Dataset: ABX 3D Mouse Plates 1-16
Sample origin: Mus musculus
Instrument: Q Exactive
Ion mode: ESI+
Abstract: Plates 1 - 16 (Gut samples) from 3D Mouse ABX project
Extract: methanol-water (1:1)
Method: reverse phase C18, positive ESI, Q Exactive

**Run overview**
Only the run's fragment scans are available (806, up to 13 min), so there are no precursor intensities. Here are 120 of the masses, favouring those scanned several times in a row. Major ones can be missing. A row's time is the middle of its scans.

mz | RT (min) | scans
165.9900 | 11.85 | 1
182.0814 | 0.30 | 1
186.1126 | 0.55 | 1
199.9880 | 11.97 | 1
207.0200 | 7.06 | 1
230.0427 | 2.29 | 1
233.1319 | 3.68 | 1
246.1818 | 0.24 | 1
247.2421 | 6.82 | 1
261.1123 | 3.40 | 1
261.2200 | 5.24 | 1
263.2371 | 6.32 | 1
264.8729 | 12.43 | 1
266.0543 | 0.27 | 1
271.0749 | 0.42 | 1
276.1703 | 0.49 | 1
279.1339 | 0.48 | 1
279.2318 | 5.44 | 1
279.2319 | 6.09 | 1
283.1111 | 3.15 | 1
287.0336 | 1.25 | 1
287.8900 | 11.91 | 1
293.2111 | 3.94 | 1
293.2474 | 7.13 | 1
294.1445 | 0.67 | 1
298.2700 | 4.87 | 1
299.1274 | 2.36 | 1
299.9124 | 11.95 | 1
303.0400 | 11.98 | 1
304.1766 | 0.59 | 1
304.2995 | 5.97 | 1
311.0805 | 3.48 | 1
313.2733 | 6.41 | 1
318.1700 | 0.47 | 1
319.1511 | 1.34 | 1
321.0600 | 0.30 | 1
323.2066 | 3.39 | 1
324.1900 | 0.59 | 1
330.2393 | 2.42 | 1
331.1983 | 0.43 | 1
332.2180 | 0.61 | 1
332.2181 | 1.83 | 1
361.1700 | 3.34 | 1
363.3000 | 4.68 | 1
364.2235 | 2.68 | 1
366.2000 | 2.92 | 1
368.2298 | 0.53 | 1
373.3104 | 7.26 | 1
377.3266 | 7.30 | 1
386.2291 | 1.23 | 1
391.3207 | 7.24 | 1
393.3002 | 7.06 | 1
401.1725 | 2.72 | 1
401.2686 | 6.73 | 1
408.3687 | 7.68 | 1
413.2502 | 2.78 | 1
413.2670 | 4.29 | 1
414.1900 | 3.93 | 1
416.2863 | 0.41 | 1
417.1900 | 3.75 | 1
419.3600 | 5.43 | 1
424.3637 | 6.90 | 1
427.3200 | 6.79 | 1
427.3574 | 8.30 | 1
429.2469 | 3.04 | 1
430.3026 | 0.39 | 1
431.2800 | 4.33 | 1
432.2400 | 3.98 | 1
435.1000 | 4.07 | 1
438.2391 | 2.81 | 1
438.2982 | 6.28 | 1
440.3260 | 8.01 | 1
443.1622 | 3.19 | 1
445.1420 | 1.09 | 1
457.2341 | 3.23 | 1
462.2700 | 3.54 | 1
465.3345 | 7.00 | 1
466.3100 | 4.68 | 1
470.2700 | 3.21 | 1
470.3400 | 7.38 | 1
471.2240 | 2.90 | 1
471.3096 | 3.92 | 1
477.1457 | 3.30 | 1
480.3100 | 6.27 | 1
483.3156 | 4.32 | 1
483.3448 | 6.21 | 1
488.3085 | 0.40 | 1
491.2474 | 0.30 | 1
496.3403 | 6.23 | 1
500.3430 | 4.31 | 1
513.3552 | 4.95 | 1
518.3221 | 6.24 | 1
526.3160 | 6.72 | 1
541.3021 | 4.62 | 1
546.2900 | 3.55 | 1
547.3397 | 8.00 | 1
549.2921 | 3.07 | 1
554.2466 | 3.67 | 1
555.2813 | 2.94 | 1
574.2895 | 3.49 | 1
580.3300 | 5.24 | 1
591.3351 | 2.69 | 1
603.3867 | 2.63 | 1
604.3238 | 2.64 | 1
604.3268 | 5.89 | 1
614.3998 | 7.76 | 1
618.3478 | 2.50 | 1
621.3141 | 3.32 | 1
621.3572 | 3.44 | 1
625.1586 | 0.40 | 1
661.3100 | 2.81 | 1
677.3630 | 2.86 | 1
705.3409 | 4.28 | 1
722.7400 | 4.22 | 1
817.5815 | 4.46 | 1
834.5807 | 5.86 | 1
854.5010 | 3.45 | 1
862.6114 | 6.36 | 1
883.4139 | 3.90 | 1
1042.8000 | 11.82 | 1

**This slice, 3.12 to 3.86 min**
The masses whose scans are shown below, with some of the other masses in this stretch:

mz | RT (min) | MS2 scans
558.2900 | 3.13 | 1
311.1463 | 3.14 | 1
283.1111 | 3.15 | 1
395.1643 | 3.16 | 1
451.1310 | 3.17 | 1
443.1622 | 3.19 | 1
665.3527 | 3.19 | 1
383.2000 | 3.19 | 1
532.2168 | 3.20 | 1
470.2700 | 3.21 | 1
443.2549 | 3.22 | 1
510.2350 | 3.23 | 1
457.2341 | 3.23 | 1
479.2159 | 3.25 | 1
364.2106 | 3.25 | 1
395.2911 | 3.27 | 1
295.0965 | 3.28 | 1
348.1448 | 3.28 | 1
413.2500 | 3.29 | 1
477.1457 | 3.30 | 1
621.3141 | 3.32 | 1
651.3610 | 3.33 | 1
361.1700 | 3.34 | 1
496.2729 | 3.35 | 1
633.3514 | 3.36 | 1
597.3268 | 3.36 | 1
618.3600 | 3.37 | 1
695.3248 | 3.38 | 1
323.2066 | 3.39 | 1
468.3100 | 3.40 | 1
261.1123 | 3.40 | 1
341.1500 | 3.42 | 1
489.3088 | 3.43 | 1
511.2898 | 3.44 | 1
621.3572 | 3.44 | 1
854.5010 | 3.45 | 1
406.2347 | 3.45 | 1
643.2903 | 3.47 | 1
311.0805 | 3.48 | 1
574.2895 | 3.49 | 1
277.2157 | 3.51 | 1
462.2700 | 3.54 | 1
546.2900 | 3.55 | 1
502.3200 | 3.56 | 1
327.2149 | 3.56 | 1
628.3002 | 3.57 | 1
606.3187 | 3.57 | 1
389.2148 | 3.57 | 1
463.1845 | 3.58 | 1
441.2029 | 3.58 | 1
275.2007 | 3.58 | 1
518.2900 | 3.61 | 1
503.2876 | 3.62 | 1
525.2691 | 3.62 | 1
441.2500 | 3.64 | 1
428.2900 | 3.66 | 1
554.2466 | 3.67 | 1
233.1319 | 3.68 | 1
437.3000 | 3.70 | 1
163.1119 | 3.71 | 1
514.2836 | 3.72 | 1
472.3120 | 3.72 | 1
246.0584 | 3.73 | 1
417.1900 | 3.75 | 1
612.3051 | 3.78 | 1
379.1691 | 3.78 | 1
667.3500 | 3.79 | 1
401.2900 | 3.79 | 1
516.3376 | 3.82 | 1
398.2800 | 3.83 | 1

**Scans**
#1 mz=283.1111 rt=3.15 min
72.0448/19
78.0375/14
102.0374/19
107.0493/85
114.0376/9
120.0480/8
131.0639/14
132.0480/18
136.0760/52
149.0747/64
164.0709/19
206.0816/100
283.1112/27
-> C13H19N2O3S+; most likely C13H18N2O3S as [M+H]+. No structure assigned.
Chance of each structure for C13H18N2O3S [M+H]+:
0.12 O=C(CCN=C(O)Cc1ccc(O)cc1)NCCS (in silico)
0.88 something else
Assigned peaks:
72.0448 C3H6NO+
78.0375 C2H8NS+
102.0374 C4H8NS+
107.0493 C7H7O+
114.0376 C5H8NS+
120.0480 C4H10NOS+
131.0639 C5H11N2S+
132.0480 C5H10NOS+
136.0760 C8H10NO+
149.0747 C5H13N2OS+
164.0709 C9H10NO2+
206.0816 C11H12NO3+
283.1112 C13H19N2O3S+ precursor

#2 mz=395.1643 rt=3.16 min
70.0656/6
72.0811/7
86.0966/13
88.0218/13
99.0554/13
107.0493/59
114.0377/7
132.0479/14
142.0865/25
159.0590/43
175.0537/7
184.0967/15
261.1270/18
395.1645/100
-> Composition C19H27N2O5S+; not identified further.
Assigned peaks:
70.0656 C4H8N+
72.0811 C4H10N+
86.0966 C5H12N+
88.0218 C3H6NS+
99.0554 C4H7N2O+
107.0493 C7H7O+
114.0377 C5H8NS+
132.0479 C5H10NOS+
142.0865 C7H12NO2+
159.0590 C6H11N2OS+
184.0967 C9H14NO3+
261.1270 C11H21N2O3S+
395.1645 C19H27N2O5S+ precursor

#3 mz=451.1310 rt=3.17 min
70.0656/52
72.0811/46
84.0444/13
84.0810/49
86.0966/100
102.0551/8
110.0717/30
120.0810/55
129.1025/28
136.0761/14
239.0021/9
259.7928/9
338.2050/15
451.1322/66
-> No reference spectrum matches. Formula candidates: C15H23N4O12+, score 0.54. Top candidate: [M+H]+ of C15H22N4O12. If C15H23N4O12+: assigned ions: 136.0761 C8H10NO+, 129.1025 C6H13N2O+, 120.0810 C8H10N+, 110.0717 C5H8N3+, 102.0551 C4H8NO2+, 86.0966 C5H12N+, 84.0810 C5H10N+, 84.0444 C4H6NO+, 72.0811 C4H10N+, 70.0656 C4H8N+.

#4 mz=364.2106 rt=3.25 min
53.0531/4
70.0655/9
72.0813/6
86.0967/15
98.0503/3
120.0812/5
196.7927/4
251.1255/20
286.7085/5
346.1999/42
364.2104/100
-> C18H31NNaO5+; most likely C18H31NO5 as [M+Na]+. No structure assigned.
Assigned peaks:
70.0655 C4H8N+
72.0813 C4H10N+
86.0967 C5H12N+
120.0812 C8H10N+
251.1255 C12H20NaO4+
346.1999 C18H29NNaO4+
364.2104 C18H31NNaO5+ precursor

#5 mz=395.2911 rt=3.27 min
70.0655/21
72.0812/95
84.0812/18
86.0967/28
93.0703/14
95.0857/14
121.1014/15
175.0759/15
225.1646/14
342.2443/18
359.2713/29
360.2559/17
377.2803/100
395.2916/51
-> Composition C22H39N2O4+; not identified further.
Assigned peaks:
70.0655 C4H8N+
72.0812 C4H10N+
84.0812 C5H10N+
86.0967 C5H12N+
93.0703 C7H9+
95.0857 C7H11+
121.1014 C9H13+
175.0759 C11H11O2+
342.2443 C22H32NO2+
359.2713 C22H35N2O2+
377.2803 C22H37N2O3+
395.2916 C22H39N2O4+ precursor

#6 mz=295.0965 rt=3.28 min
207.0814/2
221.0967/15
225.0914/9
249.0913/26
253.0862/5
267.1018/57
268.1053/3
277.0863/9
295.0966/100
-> Composition C18H15O4+; not identified further.
Assigned peaks:
207.0814 C15H11O+
221.0967 C16H13O+
225.0914 C15H13O2+
249.0913 C17H13O2+
253.0862 C16H13O3+
267.1018 C17H15O3+
277.0863 C18H13O3+
295.0966 C18H15O4+ precursor

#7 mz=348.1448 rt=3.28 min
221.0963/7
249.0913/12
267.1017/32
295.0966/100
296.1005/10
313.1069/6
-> Composition C18H22NO6+; not identified further.
Assigned peaks:
221.0963 C16H13O+
249.0913 C17H13O2+
267.1017 C17H15O3+
295.0966 C18H15O4+
313.1069 C18H17O5+

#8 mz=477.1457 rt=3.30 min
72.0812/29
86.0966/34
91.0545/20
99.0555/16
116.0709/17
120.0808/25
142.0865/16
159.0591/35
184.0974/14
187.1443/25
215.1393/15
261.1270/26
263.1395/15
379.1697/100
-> C19H30N2O8PS+; most likely C19H29N2O8PS as [M+H]+. No structure assigned.
Chance of each structure for C19H29N2O8PS [M+H]+:
0.22 CC(C)(COP(=O)(O)O)C(O)C(=O)NCCC(=O)NCCSC(=O)Cc1ccccc1 (in silico)
0.78 something else
Assigned peaks:
72.0812 C4H10N+
86.0966 C5H12N+
91.0545 C7H7+
99.0555 C4H7N2O+
116.0709 C5H10NO2+
120.0808 C8H10N+
142.0865 C7H12NO2+
159.0591 C6H11N2OS+
184.0974 C9H14NO3+
187.1443 C9H19N2O2+
215.1393 C10H19N2O3+
263.1395 C14H19N2O3+
379.1697 C19H27N2O4S+

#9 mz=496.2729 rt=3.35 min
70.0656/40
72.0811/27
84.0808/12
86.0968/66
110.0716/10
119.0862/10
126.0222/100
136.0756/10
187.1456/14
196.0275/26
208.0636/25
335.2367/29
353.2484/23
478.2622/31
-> Composition C26H42NO6S+; not identified further.
Assigned peaks:
70.0656 C4H8N+
72.0811 C4H10N+
84.0808 C5H10N+
86.0968 C5H12N+
119.0862 C9H11+
126.0222 C2H8NO3S+
136.0756 C8H10NO+
196.0275 C5H10NO5S+
208.0636 C7H14NO4S+
335.2367 C24H31O+
353.2484 C24H33O2+
478.2622 C26H40NO5S+

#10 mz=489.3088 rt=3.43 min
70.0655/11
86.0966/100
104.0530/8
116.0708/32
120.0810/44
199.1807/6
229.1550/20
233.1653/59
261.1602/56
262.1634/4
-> C26H41N4O5+; most likely C26H40N4O5 as [M+H]+. No structure assigned.
Chance of each structure for C26H40N4O5 [M+H]+:
0.09 CCC(C)C(N)C(=O)NC(Cc1ccccc1)C(=O)NC(C(=O)N1CCCC1C(=O)O)C(C)CC (in silico)
0.03 CCC(C)C(N)C(=O)NC(Cc1ccccc1)C(=O)NC(CC(C)C)C(=O)N1CCCC1C(=O)O (in silico)
0.03 CCC(C)C(NC(=O)C(Cc1ccccc1)NC(=O)C(N)CC(C)C)C(=O)N1CCCC1C(=O)O (in silico)
0.85 something else
Assigned peaks:
70.0655 C4H8N+
86.0966 C5H12N+
116.0708 C5H10NO2+
120.0810 C8H10N+
199.1807 C11H23N2O+
229.1550 C11H21N2O3+
233.1653 C14H21N2O+
261.1602 C15H21N2O2+

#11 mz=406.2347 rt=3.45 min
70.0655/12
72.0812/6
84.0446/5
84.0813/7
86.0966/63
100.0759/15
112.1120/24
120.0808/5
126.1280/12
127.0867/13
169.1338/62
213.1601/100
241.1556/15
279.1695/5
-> C21H32N3O5+; most likely C21H31N3O5 as [M+H]+. No structure assigned.
Assigned peaks:
70.0655 C4H8N+
72.0812 C4H10N+
84.0446 C4H6NO+
84.0813 C5H10N+
86.0966 C5H12N+
100.0759 C5H10NO+
112.1120 C7H14N+
120.0808 C8H10N+
126.1280 C8H16N+
127.0867 C6H11N2O+
169.1338 C9H17N2O+
213.1601 C11H21N2O2+
241.1556 C12H21N2O3+

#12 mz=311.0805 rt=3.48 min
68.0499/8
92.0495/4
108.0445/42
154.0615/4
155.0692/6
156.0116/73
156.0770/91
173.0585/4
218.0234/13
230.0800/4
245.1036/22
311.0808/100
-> Putatively Sulfadimethoxine (C12H14N4O4S, [M+H]+): COc1cc(NS(=O)(=O)c2ccc(N)cc2)nc(OC)n1 Could also be Sulfadoxine (COc1ncnc(NS(=O)(=O)c2ccc(N)cc2)c1OC).
Assigned peaks:
92.0495 C6H6N+
108.0445 C6H6NO+
154.0615 C6H8N3O2+
156.0116 C6H6NO2S+
156.0770 C6H10N3O2+
218.0234 C6H8N3O4S+
245.1036 C12H13N4O2+
311.0808 C12H15N4O4S+ precursor

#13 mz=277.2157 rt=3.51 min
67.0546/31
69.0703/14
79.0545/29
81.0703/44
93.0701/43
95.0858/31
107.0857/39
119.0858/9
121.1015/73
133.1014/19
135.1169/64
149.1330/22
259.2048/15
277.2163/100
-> Composition C18H29O2+; not identified further. Likely class: Fatty Acyls.
Assigned peaks:
67.0546 C5H7+
69.0703 C5H9+
79.0545 C6H7+
81.0703 C6H9+
93.0701 C7H9+
95.0858 C7H11+
107.0857 C8H11+
119.0858 C9H11+
121.1015 C9H13+
133.1014 C10H13+
135.1169 C10H15+
149.1330 C11H17+
277.2163 C18H29O2+ precursor

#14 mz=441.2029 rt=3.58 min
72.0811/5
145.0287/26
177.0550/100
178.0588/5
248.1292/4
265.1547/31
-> Tentative: Diferuloyl putrescine (C24H28N2O6, [M+H]+), COc1cc(C=CC(=O)NCCCCNC(=O)C=Cc2ccc(O)c(OC)c2)ccc1O, or a close isomer.
Assigned peaks:
145.0287 C9H5O2+
177.0550 C10H9O3+
248.1292 C14H18NO3+
265.1547 C14H21N2O3+

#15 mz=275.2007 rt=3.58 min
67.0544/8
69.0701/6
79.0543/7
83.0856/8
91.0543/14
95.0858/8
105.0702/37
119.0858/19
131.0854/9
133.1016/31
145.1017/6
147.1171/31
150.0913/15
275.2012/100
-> Composition C18H27O2+; not identified further.
Assigned peaks:
67.0544 C5H7+
69.0701 C5H9+
79.0543 C6H7+
83.0856 C6H11+
91.0543 C7H7+
95.0858 C7H11+
105.0702 C8H9+
119.0858 C9H11+
131.0854 C10H11+
133.1016 C10H13+
145.1017 C11H13+
147.1171 C11H15+
275.2012 C18H27O2+ precursor

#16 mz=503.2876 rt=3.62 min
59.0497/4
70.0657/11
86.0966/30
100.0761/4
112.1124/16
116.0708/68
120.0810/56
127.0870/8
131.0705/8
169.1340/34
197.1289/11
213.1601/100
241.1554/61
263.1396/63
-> Composition C26H39N4O6+; not identified further.
Assigned peaks:
59.0497 C3H7O+
70.0657 C4H8N+
86.0966 C5H12N+
100.0761 C5H10NO+
112.1124 C7H14N+
116.0708 C5H10NO2+
120.0810 C8H10N+
127.0870 C6H11N2O+
131.0705 C6H11O3+
169.1340 C9H17N2O+
197.1289 C10H17N2O2+
213.1601 C11H21N2O2+
241.1554 C12H21N2O3+
263.1396 C14H19N2O3+

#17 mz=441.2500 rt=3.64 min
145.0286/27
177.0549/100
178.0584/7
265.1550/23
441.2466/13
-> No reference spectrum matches. Formula candidates: C24H33N4O4+, score 0.63. Top candidate: [M+H]+ of C24H32N4O4. If C24H33N4O4+: assigned product ions: 265.1550 C14H21N2O3+, 177.0549 C10H9O3+, 145.0286 C9H5O2+.

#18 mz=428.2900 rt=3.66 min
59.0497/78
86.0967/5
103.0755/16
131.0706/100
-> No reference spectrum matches. Formula candidates: C25H38N3O3+, score 0.12. By mass alone: 131.0706 C6H11O3+, 103.0755 C5H11O2+, 59.0497 C3H7O+.

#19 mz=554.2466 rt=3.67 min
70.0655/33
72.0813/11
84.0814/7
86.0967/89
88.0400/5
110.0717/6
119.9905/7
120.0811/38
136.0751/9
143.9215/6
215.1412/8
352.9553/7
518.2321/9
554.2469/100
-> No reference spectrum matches. Formula: undetermined. By mass alone: 120.0811 C8H10N+, 110.0717 C5H8N3+, 88.0400 C3H6NO2+, 86.0967 C5H12N+, 84.0814 C5H10N+, 72.0813 C4H10N+, 70.0655 C4H8N+. Often a marker: 120.0811 (phenylalanine immonium), 86.0967 (leucine or isoleucine immonium), 70.0655 (proline immonium); isomers are possible.

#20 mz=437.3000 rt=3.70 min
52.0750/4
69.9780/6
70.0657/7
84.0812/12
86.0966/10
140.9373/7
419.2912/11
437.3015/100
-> C22H42N2NaO5+; most likely C22H42N2O5 as [M+Na]+. No structure assigned. This ion alone may not settle the call.
Assigned peaks:
70.0657 C4H8N+
84.0812 C5H10N+
86.0966 C5H12N+
437.3015 C22H42N2NaO5+ precursor

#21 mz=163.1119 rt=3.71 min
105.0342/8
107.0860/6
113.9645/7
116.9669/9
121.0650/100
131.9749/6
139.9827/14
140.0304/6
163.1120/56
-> C11H15O+; most likely C11H14O as [M+H]+. No structure assigned.
Chance of each structure for C11H14O [M+H]+:
0.44 4'-Isopropylacetophenone, CC(=O)c1ccc(C(C)C)cc1
0.56 something else
Assigned peaks:
105.0342 C7H5O+
107.0860 C8H11+
121.0650 C8H9O+
163.1120 C11H15O+ precursor

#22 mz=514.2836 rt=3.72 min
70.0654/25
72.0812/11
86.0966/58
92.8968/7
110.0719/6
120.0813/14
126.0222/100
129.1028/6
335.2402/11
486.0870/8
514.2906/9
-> Ion formula probably C26H44NO7S+.
Assigned peaks:
70.0654 C4H8N+
72.0812 C4H10N+
86.0966 C5H12N+
120.0813 C8H10N+
126.0222 C2H8NO3S+
335.2402 C21H35OS+

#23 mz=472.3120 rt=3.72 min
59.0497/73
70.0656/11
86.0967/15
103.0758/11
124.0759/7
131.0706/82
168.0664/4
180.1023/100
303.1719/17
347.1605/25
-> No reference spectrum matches. Formula candidates: C21H46NO10+, score 0.65. If C21H46NO10+: assigned ions: 180.1023 C10H14NO2+, 168.0664 C8H10NO3+, 131.0706 C6H11O3+, 103.0758 C5H11O2+, 59.0497 C3H7O+.

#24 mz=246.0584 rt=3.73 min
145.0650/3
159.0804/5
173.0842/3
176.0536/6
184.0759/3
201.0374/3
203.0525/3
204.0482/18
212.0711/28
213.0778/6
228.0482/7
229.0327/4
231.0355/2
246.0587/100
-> C13H12NO2S+; most likely C13H11NO2S as [M+H]+. No structure assigned.
Assigned peaks:
145.0650 C10H9O+
159.0804 C11H11O+
173.0842 C11H11NO+•
176.0536 C10H10NS+
184.0759 C12H10NO+
201.0374 C12H9OS+
203.0525 C12H11OS+
204.0482 C11H10NOS+
212.0711 C13H10NO2+
228.0482 C13H10NOS+
229.0327 C13H9O2S+
246.0587 C13H12NO2S+ precursor

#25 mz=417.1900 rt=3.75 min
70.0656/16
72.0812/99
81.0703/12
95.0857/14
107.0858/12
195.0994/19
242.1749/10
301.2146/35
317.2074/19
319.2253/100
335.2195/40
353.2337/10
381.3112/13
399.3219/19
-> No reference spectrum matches. Formula: undetermined. By mass alone: 107.0858 C8H11+, 95.0857 C7H11+, 81.0703 C6H9+, 72.0812 C4H10N+, 70.0656 C4H8N+. Often a marker: 70.0656 (proline immonium); isomers are possible.

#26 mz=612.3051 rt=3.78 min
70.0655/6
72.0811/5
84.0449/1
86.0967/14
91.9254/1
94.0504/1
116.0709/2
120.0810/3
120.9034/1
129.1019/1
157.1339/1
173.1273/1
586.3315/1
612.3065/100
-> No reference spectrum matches. Formula: undetermined. By mass alone: 157.1339 C8H17N2O+, 120.0810 C8H10N+, 116.0709 C5H10NO2+, 86.0967 C5H12N+, 84.0449 C4H6NO+, 72.0811 C4H10N+, 70.0655 C4H8N+. Often a marker: 120.0810 (phenylalanine immonium), 86.0967 (leucine or isoleucine immonium), 70.0655 (proline immonium); isomers are possible.

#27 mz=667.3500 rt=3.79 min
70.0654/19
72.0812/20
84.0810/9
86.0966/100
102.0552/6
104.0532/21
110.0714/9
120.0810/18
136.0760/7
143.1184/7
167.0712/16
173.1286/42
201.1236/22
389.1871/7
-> C31H51N6O8S+; most likely C31H50N6O8S as [M+H]+. No structure assigned.
Assigned peaks:
70.0654 C4H8N+
72.0812 C4H10N+
84.0810 C5H10N+
86.0966 C5H12N+
102.0552 C4H8NO2+
104.0532 C4H10NS+
110.0714 C5H8N3+
120.0810 C8H10N+
136.0760 C8H10NO+
143.1184 C7H15N2O+
173.1286 C8H17N2O2+
201.1236 C9H17N2O3+
389.1871 C16H29N4O5S+

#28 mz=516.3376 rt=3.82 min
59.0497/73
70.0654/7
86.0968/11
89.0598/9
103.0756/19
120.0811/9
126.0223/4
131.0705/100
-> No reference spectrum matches. Formula: undetermined. By mass alone: 131.0705 C6H11O3+, 120.0811 C8H10N+, 103.0756 C5H11O2+, 89.0598 C4H9O2+, 86.0968 C5H12N+, 70.0654 C4H8N+, 59.0497 C3H7O+.

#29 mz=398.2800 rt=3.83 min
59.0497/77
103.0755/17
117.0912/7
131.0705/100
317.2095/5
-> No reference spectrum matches. Formula: undetermined. By mass alone: 131.0705 C6H11O3+, 117.0912 C6H13O2+, 103.0755 C5H11O2+, 59.0497 C3H7O+.

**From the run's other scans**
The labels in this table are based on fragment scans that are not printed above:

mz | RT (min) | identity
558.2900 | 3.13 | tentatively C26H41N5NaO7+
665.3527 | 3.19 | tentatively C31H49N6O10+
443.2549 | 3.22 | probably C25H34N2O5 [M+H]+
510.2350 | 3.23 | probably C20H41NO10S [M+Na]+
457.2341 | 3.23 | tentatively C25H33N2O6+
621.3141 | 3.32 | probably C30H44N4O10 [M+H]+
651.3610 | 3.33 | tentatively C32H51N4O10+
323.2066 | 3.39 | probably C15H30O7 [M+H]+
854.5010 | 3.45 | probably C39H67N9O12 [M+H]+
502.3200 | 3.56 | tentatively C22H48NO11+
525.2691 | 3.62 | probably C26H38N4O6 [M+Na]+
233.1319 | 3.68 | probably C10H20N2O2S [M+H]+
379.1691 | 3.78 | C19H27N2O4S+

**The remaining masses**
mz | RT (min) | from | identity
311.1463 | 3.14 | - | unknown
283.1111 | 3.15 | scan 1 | probably C13H18N2O3S [M+H]+
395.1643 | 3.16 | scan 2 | C19H27N2O5S+
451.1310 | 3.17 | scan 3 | unknown
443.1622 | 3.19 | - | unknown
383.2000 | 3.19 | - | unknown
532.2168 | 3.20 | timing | probably [M+2Na-H]+ of the molecule that gives 510.2350 (C20H41NO10S)
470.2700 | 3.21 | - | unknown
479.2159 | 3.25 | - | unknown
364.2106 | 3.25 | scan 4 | probably C18H31NO5 [M+Na]+
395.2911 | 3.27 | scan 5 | C22H39N2O4+
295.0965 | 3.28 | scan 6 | C18H15O4+
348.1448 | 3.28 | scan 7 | C18H22NO6+
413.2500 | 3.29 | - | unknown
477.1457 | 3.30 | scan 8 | probably C19H29N2O8PS [M+H]+
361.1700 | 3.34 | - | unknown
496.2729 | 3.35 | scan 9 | C26H42NO6S+
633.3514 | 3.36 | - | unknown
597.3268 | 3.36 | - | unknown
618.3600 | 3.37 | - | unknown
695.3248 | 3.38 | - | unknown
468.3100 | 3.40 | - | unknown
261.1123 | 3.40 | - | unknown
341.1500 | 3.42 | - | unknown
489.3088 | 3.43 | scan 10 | probably C26H40N4O5 [M+H]+
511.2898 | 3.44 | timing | probably [M+Na]+ of the molecule that gives 489.3088 (C26H40N4O5)
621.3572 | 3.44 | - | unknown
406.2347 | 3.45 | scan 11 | probably C21H31N3O5 [M+H]+
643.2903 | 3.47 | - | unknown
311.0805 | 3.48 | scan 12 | putatively Sulfadimethoxine or an isomer, C12H14N4O4S [M+H]+, often an added standard
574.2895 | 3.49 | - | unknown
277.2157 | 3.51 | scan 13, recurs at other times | C18H29O2+ (perhaps background, or a peak's tail)
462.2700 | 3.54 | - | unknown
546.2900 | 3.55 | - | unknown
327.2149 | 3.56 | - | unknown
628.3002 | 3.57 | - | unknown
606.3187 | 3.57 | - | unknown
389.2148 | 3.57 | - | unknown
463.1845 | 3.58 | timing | probably [M+Na]+ of the molecule that gives 441.2029 (tentatively Diferuloyl putrescine or an isomer)
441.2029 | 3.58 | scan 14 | tentatively Diferuloyl putrescine or an isomer, C24H28N2O6 [M+H]+
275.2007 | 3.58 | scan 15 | C18H27O2+
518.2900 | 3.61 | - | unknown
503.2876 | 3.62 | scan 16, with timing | probably [M+H]+ of the molecule that gives 525.2691 (C26H38N4O6)
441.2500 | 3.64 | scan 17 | unknown
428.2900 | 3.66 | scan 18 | unknown
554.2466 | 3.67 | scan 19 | unknown
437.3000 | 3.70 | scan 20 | probably C22H42N2O5 [M+Na]+
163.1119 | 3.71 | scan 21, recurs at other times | probably C11H14O [M+H]+ (perhaps background, or a peak's tail)
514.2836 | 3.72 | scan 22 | tentatively C26H44NO7S+
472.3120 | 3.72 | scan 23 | unknown
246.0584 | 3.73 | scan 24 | probably C13H11NO2S [M+H]+
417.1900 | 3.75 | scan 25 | unknown
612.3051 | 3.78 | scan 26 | unknown
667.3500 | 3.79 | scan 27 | probably C31H50N6O8S [M+H]+
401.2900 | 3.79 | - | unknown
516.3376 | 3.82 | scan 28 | unknown
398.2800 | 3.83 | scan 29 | unknown

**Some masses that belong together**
- At 3.23 min, 2 masses probably come from one molecule, C20H41NO10S: 510.2350 [M+Na]+ and 532.2168 [M+2Na-H]+.
- At 3.43 min, 2 masses probably come from one molecule, C26H40N4O5: 489.3088 [M+H]+ and 511.2898 [M+Na]+.
- At 3.58 min, 2 masses probably come from one molecule, tentatively Diferuloyl putrescine or an isomer (C24H28N2O6): 441.2029 [M+H]+ and 463.1845 [M+Na]+.
- At 3.62 min, 2 masses probably come from one molecule, C26H38N4O6: 525.2691 [M+Na]+ and 503.2876 [M+H]+.